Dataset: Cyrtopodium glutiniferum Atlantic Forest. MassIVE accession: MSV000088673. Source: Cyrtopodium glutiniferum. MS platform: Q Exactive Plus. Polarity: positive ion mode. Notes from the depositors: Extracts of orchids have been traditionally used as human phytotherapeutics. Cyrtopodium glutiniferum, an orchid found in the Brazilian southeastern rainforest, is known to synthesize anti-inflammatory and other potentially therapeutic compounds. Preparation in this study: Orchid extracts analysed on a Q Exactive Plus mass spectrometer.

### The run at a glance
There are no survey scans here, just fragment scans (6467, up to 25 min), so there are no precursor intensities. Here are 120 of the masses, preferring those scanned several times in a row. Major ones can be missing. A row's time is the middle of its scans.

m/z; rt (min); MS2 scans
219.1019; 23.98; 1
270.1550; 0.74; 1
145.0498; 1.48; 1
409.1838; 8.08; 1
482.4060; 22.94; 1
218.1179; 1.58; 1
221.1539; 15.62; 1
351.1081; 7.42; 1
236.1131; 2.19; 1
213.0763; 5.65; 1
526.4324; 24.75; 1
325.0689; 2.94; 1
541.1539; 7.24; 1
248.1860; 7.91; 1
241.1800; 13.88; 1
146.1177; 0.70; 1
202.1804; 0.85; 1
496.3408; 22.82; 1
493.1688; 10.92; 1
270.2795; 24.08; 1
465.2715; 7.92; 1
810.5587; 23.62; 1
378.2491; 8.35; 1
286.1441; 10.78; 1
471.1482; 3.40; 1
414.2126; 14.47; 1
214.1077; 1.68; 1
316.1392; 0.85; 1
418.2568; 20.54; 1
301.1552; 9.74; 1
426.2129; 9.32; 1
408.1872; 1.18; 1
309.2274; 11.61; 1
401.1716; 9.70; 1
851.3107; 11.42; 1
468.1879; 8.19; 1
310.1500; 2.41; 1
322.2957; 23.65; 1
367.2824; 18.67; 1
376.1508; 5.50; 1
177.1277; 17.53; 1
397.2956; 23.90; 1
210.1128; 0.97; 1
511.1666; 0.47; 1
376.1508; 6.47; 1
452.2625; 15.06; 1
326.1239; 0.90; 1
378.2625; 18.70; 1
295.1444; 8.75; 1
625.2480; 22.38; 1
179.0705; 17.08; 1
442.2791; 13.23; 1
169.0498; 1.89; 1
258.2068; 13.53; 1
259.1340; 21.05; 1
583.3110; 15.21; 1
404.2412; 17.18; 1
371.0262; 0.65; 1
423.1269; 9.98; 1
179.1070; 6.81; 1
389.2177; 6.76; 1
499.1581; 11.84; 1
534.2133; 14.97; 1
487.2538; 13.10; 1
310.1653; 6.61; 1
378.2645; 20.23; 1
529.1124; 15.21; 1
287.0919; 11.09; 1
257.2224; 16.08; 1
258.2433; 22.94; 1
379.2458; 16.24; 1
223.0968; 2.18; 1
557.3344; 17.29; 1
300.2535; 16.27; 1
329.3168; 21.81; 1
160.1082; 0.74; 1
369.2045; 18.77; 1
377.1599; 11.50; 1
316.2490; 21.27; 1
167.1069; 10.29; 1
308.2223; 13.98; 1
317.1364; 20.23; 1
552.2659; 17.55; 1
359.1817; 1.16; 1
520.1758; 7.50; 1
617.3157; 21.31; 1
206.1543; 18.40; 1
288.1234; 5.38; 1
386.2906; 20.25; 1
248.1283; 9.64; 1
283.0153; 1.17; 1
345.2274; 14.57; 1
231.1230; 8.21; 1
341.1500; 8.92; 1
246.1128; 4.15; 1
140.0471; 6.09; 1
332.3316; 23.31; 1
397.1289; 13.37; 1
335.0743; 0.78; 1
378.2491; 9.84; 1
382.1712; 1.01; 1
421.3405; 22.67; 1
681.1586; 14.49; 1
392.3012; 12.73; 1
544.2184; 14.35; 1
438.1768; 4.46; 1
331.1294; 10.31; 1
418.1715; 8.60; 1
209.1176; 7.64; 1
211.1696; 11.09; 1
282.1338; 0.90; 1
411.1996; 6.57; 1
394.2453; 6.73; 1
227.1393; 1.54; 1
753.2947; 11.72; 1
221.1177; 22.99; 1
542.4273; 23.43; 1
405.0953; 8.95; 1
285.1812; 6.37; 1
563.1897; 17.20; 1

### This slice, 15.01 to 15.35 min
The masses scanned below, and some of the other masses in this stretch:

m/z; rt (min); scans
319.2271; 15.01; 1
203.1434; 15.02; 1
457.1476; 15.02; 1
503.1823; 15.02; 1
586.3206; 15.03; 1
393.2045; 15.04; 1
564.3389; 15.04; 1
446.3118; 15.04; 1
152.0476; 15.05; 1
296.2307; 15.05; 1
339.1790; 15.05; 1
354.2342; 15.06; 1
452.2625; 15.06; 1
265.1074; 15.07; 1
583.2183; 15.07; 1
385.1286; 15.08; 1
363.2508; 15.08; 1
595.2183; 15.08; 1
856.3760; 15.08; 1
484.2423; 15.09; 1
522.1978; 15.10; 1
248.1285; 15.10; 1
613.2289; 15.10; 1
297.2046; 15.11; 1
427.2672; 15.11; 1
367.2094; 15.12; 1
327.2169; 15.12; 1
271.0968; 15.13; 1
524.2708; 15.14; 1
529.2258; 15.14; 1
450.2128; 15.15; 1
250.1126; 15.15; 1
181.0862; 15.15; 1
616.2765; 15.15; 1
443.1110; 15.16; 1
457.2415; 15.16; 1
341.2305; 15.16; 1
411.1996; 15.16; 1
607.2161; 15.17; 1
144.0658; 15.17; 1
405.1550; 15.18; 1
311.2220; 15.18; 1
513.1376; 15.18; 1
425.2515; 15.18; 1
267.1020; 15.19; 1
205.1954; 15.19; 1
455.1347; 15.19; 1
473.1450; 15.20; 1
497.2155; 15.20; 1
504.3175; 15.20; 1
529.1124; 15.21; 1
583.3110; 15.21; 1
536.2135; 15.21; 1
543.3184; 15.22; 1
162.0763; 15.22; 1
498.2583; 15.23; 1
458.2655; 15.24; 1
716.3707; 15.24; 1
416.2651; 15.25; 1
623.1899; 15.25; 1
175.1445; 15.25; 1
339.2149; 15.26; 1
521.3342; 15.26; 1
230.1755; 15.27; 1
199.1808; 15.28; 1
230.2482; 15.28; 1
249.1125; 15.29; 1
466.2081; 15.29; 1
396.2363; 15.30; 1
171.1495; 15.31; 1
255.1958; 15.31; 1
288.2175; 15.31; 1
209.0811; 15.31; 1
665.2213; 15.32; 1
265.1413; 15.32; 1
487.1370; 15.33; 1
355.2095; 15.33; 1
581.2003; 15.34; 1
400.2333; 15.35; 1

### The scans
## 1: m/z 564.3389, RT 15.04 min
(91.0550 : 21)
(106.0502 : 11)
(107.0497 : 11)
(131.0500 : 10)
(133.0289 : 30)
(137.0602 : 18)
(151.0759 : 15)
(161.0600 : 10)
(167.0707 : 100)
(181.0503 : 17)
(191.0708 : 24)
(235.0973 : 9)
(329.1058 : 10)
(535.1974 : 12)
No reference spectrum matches. Formula: undetermined. Small ions: 107.0497 C7H7O+, 106.0502 C3H8NO3+, 91.0550 C7H7+. Often a marker: 91.0550 (benzyl or tropylium); isomers are possible.

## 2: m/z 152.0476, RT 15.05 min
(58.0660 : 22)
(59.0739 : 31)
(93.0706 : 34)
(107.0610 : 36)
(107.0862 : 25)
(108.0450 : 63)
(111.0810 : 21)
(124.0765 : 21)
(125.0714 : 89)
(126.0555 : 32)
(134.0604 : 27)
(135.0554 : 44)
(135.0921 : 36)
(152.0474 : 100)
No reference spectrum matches. Formula: undetermined. Small ions: 108.0450 C6H6NO+.

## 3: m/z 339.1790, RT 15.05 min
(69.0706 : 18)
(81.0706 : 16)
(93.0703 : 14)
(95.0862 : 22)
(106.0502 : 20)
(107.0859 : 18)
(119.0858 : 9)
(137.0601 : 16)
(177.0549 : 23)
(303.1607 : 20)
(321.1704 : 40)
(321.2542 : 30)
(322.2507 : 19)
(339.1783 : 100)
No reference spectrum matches. Formula: undetermined. Neutral losses: H2O to 321.1704. Small ions: 107.0859 C8H11+, 106.0502 C3H8NO3+, 95.0862 C7H11+, 81.0706 C6H9+, 69.0706 C5H9+.

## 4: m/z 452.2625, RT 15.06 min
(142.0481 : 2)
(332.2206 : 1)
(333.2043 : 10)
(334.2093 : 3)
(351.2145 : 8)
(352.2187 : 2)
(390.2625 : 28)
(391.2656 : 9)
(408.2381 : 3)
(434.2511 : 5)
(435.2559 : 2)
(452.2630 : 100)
Likely formula C22H39NO7 ([M+Na]+, ion C22H39NNaO7+).

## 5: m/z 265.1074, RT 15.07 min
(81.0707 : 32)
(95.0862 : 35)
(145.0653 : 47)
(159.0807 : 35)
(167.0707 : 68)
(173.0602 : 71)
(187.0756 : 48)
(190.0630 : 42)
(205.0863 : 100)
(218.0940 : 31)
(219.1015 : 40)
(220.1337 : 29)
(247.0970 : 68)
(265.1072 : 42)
Assigned ions: 205.0863 C12H13O3+, 173.0602 C11H9O2+. The ion is C14H17O5+.
Chance of each structure:
- 37% COc1cc(C2OCC3C(O)OCC23)cc(OC)c1O as [M+H-H2O]+
- 3% COC(=O)C=CC=Cc1cc(OC)c(O)c(OC)c1 as [M+H]+
- 60% other

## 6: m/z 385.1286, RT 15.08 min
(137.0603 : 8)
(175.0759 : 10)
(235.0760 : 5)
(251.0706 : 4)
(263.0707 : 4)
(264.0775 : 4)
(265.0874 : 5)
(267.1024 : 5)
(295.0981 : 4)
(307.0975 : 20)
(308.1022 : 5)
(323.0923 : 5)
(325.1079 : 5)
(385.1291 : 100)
The ion is C21H21O7+.

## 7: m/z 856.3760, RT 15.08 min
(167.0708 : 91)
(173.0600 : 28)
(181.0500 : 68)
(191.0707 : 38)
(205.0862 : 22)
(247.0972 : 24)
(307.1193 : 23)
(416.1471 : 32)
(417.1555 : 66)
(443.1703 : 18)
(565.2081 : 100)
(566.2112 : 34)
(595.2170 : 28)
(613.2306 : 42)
Assigned product ions: 565.2081 C31H33O10+, 181.0500 C9H9O4+, 167.0708 C9H11O3+. The ion is C44H58NO16+.

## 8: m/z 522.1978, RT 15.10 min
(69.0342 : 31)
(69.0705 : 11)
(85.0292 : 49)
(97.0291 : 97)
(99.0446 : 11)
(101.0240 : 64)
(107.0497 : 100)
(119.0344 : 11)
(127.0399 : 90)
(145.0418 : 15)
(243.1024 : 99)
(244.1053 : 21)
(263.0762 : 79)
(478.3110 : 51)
Likely formula C25H28O11 ([M+NH4]+, ion C25H32NO11+). Class: Stilbenes.

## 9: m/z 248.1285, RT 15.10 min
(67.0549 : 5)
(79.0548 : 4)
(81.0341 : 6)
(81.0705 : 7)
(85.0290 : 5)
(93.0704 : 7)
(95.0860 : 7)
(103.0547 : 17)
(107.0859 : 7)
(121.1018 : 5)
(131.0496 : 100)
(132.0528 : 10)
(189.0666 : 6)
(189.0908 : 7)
The ion is C14H18NO3+.

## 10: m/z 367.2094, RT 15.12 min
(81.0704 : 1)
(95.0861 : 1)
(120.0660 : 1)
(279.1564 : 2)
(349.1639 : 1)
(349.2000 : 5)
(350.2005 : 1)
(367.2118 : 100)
Likely formula C18H32O6 ([M+Na]+, ion C18H32NaO6+).

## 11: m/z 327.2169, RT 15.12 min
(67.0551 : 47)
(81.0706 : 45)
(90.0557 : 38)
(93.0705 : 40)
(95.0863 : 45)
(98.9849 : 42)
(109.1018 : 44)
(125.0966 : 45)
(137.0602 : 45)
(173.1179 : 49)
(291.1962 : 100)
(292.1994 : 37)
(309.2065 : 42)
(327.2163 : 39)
Fragment formulas: 291.1962 C18H27O3+, 173.1179 C9H17O3+. The ion is C18H31O5+.

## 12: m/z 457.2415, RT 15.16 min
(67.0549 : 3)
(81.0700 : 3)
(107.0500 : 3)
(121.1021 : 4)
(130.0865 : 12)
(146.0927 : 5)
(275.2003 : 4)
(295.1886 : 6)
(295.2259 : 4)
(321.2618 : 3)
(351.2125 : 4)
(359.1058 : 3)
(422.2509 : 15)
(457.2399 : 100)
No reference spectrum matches. Formula: undetermined. Neutral losses: C6H10O5 to 295.1886. Small ions: 146.0927 C5H12N3O2+, 130.0865 C6H12NO2+, 121.1021 C9H13+, 107.0500 C7H7O+, 81.0700 C6H9+.

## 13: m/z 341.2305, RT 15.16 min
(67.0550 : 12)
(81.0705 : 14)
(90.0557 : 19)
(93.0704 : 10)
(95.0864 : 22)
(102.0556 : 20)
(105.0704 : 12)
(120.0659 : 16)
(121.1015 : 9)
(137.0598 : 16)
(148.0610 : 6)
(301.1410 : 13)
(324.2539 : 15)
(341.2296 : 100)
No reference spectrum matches. Formula: undetermined. Small ions: 120.0659 C4H10NO3+, 102.0556 C4H8NO2+, 95.0864 C7H11+, 90.0557 C3H8NO2+, 81.0705 C6H9+.

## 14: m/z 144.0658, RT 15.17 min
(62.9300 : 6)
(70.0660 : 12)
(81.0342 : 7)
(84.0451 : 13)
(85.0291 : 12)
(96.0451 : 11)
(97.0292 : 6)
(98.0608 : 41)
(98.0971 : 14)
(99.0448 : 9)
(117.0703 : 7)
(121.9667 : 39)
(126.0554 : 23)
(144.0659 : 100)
Assigned ions: 126.0554 C6H8NO2+, 98.0608 C5H8NO+, 85.0291 C4H5O2+, 84.0451 C4H6NO+. The ion is C6H10NO3+.

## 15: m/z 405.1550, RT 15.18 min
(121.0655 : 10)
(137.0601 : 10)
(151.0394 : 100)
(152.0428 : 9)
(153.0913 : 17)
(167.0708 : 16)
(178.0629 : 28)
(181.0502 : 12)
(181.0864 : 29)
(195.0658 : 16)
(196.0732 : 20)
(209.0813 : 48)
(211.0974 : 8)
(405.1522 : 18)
Assigned ions: 209.0813 C11H13O4+, 195.0658 C10H11O4+, 181.0864 C10H13O3+, 167.0708 C9H11O3+, 153.0913 C9H13O2+, 151.0394 C8H7O3+. The ion is C21H25O8+.

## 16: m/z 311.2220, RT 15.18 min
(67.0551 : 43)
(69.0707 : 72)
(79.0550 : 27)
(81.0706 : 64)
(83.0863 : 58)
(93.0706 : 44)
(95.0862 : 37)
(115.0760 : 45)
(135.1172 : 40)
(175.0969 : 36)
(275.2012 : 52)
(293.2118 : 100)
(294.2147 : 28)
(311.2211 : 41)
The ion is C18H31O4+.

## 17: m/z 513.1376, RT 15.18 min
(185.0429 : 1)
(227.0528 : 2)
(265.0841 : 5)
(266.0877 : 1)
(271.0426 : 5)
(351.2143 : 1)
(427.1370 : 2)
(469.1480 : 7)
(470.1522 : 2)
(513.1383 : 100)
Likely formula C24H26O11 ([M+Na]+, ion C24H26NaO11+).

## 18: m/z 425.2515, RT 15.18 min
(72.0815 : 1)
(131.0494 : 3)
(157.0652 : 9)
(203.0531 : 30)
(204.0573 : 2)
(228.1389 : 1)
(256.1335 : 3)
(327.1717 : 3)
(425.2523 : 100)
Assigned product ions: 203.0531 C6H12NaO6+, 157.0652 C11H9O+. Likely formula C21H38O7 ([M+Na]+, ion C21H38NaO7+). Class: Prenol lipids.

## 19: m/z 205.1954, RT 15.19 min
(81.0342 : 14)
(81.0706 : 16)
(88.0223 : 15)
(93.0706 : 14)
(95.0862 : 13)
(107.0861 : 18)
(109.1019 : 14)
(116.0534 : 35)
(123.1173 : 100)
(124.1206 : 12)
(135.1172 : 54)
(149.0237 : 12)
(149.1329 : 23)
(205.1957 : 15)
Assigned product ions: 149.1329 C11H17+, 135.1172 C10H15+, 123.1173 C9H15+. The ion is C15H25+.

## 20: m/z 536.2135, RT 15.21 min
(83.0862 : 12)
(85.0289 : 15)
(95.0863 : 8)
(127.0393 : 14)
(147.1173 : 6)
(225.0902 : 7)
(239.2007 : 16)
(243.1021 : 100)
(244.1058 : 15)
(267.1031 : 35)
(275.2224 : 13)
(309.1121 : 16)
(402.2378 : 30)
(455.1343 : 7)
Fragment formulas: 267.1031 C17H15O3+, 243.1021 C15H15O3+, 239.2007 C15H27O2+, 127.0393 C6H7O3+, 85.0289 C4H5O2+, 83.0862 C6H11+. Likely formula C26H30O11 ([M+NH4]+, ion C26H34NO11+).

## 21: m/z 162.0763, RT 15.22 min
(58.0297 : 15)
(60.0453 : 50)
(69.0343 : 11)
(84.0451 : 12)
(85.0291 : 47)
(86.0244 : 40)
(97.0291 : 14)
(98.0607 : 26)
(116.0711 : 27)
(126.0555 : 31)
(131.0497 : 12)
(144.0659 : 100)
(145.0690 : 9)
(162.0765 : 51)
Peaks explained: 144.0659 C6H10NO3+, 86.0244 C3H4NO2+, 85.0291 C4H5O2+, 60.0453 C2H6NO+. The ion is C6H12NO4+.
Chance of each structure:
- 11% 2-amino-3,4,5,6-tetrahydroxyhexanal, NC(C=O)C(O)C(O)C(O)CO as [M+H-H2O]+
- 5% Glucosamine, NC1C(O)OC(CO)C(O)C1O as [M+H-H2O]+
- 3% 3-amino-2,3-dideoxy-scyllo-inosose, NC1CC(=O)C(O)C(O)C1O as [M+H]+
- 81% other

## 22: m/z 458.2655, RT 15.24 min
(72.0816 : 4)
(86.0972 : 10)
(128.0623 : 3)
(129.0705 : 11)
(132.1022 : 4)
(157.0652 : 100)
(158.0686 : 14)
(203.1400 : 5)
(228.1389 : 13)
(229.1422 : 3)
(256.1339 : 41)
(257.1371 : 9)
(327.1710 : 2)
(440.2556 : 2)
Likely formula C25H35N3O5 ([M+H]+, ion C25H36N3O5+).

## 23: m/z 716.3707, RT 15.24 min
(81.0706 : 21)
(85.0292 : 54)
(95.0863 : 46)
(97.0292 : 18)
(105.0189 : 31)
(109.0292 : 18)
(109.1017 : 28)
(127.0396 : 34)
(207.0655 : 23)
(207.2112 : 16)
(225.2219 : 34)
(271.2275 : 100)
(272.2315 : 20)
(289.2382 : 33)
Likely formula C31H54O17 ([M+NH4]+, ion C31H58NO17+).

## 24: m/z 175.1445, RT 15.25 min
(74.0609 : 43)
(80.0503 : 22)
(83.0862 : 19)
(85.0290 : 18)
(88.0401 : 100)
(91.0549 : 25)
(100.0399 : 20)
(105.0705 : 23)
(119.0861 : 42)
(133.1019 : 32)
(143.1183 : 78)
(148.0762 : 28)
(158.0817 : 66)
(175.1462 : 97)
Fragment formulas: 143.1183 C7H15N2O+, 91.0549 C7H7+, 88.0401 C3H6NO2+, 83.0862 C6H11+, 80.0503 C5H6N+, 74.0609 C3H8NO+. The ion is C8H19N2O2+.
Chance of each structure for C8H18N2O2 [M+H]+:
- 5% methyl N-(6-aminohexyl)carbamate, COC(=O)NCCCCCCN
- 5% NCCCCCCNC(=O)CO (in silico)
- 90% other

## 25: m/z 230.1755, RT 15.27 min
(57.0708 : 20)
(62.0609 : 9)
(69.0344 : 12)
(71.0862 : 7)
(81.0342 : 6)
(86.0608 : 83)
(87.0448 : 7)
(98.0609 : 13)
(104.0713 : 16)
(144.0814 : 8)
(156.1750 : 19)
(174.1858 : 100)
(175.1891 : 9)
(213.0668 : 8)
Fragment formulas: 174.1858 C10H24NO+, 86.0608 C4H8NO+, 57.0708 C4H9+. Likely formula C12H23NO3 ([M+H]+, ion C12H24NO3+).

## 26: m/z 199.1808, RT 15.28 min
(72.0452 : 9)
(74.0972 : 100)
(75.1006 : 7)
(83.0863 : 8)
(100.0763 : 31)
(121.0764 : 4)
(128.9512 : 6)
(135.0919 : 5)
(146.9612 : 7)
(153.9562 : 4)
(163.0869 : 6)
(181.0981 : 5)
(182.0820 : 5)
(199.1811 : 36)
Likely formula C11H22N2O ([M+H]+, ion C11H23N2O+). Class: Organic carbonic acids and derivatives.
Chance of each structure for C11H22N2O [M+H]+:
- 17% 3-cyclohexyl-1,1-diethylurea, CCN(CC)C(=O)NC1CCCCC1
- 5% 3-(cyclopentylmethyl)-1,1-diethylurea, CCN(CC)C(=O)NCC1CCCC1
- 78% other

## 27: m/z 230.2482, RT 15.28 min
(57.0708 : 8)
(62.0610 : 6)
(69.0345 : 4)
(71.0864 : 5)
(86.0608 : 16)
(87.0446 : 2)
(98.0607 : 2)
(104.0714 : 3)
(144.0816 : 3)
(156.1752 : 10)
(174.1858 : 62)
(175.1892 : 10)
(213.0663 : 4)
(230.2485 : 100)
Likely formula C14H31NO ([M+H]+, ion C14H32NO+).

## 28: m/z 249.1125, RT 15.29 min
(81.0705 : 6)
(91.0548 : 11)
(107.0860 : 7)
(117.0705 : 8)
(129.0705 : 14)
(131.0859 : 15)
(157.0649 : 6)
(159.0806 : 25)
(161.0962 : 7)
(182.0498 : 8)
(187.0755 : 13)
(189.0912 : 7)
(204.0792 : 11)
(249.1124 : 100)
The ion is C14H17O4+.

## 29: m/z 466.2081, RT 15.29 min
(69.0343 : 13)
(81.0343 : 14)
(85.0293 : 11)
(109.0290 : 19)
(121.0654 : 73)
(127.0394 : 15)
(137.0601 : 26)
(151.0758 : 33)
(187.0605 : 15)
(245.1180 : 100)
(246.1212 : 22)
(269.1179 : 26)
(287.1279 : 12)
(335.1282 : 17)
Likely formula C23H28O9 ([M+NH4]+, ion C23H32NO9+).
Chance of each structure for C23H28O9 [M+NH4]+:
- 13% COc1cc(CCc2cccc(O)c2)cc(OC2OC(COC(C)=O)C(O)C(O)C2O)c1 (in silico)
- 87% other

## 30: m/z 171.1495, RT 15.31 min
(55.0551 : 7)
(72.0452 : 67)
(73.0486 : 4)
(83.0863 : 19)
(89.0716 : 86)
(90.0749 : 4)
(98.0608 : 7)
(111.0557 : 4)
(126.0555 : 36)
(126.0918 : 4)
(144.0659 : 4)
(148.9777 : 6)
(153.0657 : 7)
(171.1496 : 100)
Likely formula C9H18N2O ([M+H]+, ion C9H19N2O+).
Chance of each structure for C9H18N2O [M+H]+:
- 20% 3-Cyclohexyl-1,1-dimethylurea, CN(C)C(=O)NC1CCCCC1
- 80% other

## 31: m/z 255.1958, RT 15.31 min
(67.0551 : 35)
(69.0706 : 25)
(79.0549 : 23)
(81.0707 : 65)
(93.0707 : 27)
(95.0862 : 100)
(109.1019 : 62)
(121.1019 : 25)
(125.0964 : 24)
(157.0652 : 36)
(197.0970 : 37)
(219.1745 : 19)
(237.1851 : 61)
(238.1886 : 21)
The ion is C15H27O3+.

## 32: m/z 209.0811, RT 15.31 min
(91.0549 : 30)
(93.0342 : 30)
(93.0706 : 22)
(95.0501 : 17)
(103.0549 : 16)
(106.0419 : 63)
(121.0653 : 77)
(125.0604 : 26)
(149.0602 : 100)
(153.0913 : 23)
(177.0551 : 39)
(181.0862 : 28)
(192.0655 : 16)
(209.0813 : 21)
The ion is C11H13O4+.

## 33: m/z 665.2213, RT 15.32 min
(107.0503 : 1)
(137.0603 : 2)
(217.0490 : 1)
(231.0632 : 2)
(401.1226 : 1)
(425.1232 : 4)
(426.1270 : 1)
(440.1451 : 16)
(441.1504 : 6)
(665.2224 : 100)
Likely formula C33H38O13 ([M+Na]+, ion C33H38NaO13+).
Chance of each structure for C33H38O13 [M+Na]+:
- 23% HDPP-syringaresinol, COc1cc(C(=O)C(CO)Oc2c(OC)cc(C3OCC4C(c5cc(OC)c(O)c(OC)c5)OCC34)cc2OC)cc(OC)c1O (in silico)
- 77% other

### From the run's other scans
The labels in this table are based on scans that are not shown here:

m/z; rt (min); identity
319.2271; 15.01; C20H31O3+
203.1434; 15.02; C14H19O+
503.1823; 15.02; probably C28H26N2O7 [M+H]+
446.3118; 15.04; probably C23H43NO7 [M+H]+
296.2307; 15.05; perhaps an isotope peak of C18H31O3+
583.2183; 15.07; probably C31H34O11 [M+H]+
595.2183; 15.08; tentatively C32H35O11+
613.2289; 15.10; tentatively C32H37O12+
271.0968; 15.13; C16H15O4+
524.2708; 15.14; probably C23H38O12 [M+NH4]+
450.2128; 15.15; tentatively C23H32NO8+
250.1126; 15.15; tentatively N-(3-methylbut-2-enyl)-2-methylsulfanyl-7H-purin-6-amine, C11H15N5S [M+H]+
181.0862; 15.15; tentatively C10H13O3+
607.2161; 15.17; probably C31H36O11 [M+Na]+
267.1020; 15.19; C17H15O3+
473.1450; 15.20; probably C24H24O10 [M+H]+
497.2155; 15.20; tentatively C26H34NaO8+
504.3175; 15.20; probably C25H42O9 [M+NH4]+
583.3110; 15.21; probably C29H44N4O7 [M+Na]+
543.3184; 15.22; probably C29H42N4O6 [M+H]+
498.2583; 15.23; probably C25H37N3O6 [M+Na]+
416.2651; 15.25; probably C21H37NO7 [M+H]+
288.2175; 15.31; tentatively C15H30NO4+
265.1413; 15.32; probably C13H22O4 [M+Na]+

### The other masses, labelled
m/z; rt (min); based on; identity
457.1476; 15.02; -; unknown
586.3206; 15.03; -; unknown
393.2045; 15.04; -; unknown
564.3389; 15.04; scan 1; unknown
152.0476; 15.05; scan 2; unknown
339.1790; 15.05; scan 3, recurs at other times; unknown (perhaps background, or a peak's tail)
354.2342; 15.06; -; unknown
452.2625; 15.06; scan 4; probably C22H39NO7 [M+Na]+
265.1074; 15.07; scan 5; C14H17O5+
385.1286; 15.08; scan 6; C21H21O7+
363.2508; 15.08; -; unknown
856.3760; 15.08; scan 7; C44H58NO16+
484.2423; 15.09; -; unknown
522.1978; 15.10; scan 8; probably C25H28O11 [M+NH4]+
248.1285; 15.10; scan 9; C14H18NO3+
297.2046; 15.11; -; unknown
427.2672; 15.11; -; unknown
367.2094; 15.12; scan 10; probably C18H32O6 [M+Na]+
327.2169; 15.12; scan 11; C18H31O5+
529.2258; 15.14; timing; probably [M+Na]+ of the molecule that gives 524.2708 (C23H38O12)
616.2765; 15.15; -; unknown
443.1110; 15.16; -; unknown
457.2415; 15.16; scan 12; unknown
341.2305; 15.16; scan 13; unknown
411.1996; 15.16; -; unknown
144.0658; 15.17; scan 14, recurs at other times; C6H10NO3+ (perhaps background, or a peak's tail)
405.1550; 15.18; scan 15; C21H25O8+
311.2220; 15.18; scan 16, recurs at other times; C18H31O4+ (perhaps background, or a peak's tail)
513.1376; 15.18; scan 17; probably C24H26O11 [M+Na]+
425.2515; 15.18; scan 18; probably C21H38O7 [M+Na]+
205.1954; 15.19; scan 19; C15H25+
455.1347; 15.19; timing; probably [M+H-H2O]+ of the molecule that gives 473.1450 (C24H24O10)
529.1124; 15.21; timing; probably [M+K]+ of the molecule that gives 513.1376 (C24H26O11)
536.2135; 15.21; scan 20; probably C26H30O11 [M+NH4]+
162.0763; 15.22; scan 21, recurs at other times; C6H12NO4+ (perhaps background, or a peak's tail)
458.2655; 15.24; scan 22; probably C25H35N3O5 [M+H]+
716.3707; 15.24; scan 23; probably C31H54O17 [M+NH4]+
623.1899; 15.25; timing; probably [M+K]+ of the molecule that gives 607.2161 (C31H36O11)
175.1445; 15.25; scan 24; C8H19N2O2+
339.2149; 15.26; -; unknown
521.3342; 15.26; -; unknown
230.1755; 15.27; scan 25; probably C12H23NO3 [M+H]+
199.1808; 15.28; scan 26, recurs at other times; probably C11H22N2O [M+H]+ (perhaps background, or a peak's tail)
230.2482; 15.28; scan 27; probably C14H31NO [M+H]+
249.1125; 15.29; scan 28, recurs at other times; C14H17O4+ (perhaps background, or a peak's tail)
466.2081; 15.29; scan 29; probably C23H28O9 [M+NH4]+
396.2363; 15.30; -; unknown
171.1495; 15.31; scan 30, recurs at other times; probably C9H18N2O [M+H]+ (perhaps background, or a peak's tail)
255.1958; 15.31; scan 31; C15H27O3+
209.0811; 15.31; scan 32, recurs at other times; C11H13O4+ (perhaps background, or a peak's tail)
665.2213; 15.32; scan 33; probably C33H38O13 [M+Na]+
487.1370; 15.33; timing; probably [M+K]+ of the molecule that gives 466.2081 (C23H28O9)
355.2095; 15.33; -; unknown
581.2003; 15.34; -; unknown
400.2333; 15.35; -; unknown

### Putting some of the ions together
- At 15.14 min, 2 masses probably come from one molecule, C23H38O12: 524.2708 [M+NH4]+ and 529.2258 [M+Na]+.
- At 15.17 min, 2 masses probably come from one molecule, C31H36O11: 607.2161 [M+Na]+ and 623.1899 [M+K]+.
- At 15.18 min, 2 masses probably come from one molecule, C24H26O11: 513.1376 [M+Na]+ and 529.1124 [M+K]+.
- At 15.20 min, 2 masses probably come from one molecule, C24H24O10: 473.1450 [M+H]+ and 455.1347 [M+H-H2O]+.
- At 15.29 min, 2 masses probably come from one molecule, C23H28O9: 466.2081 [M+NH4]+ and 487.1370 [M+K]+.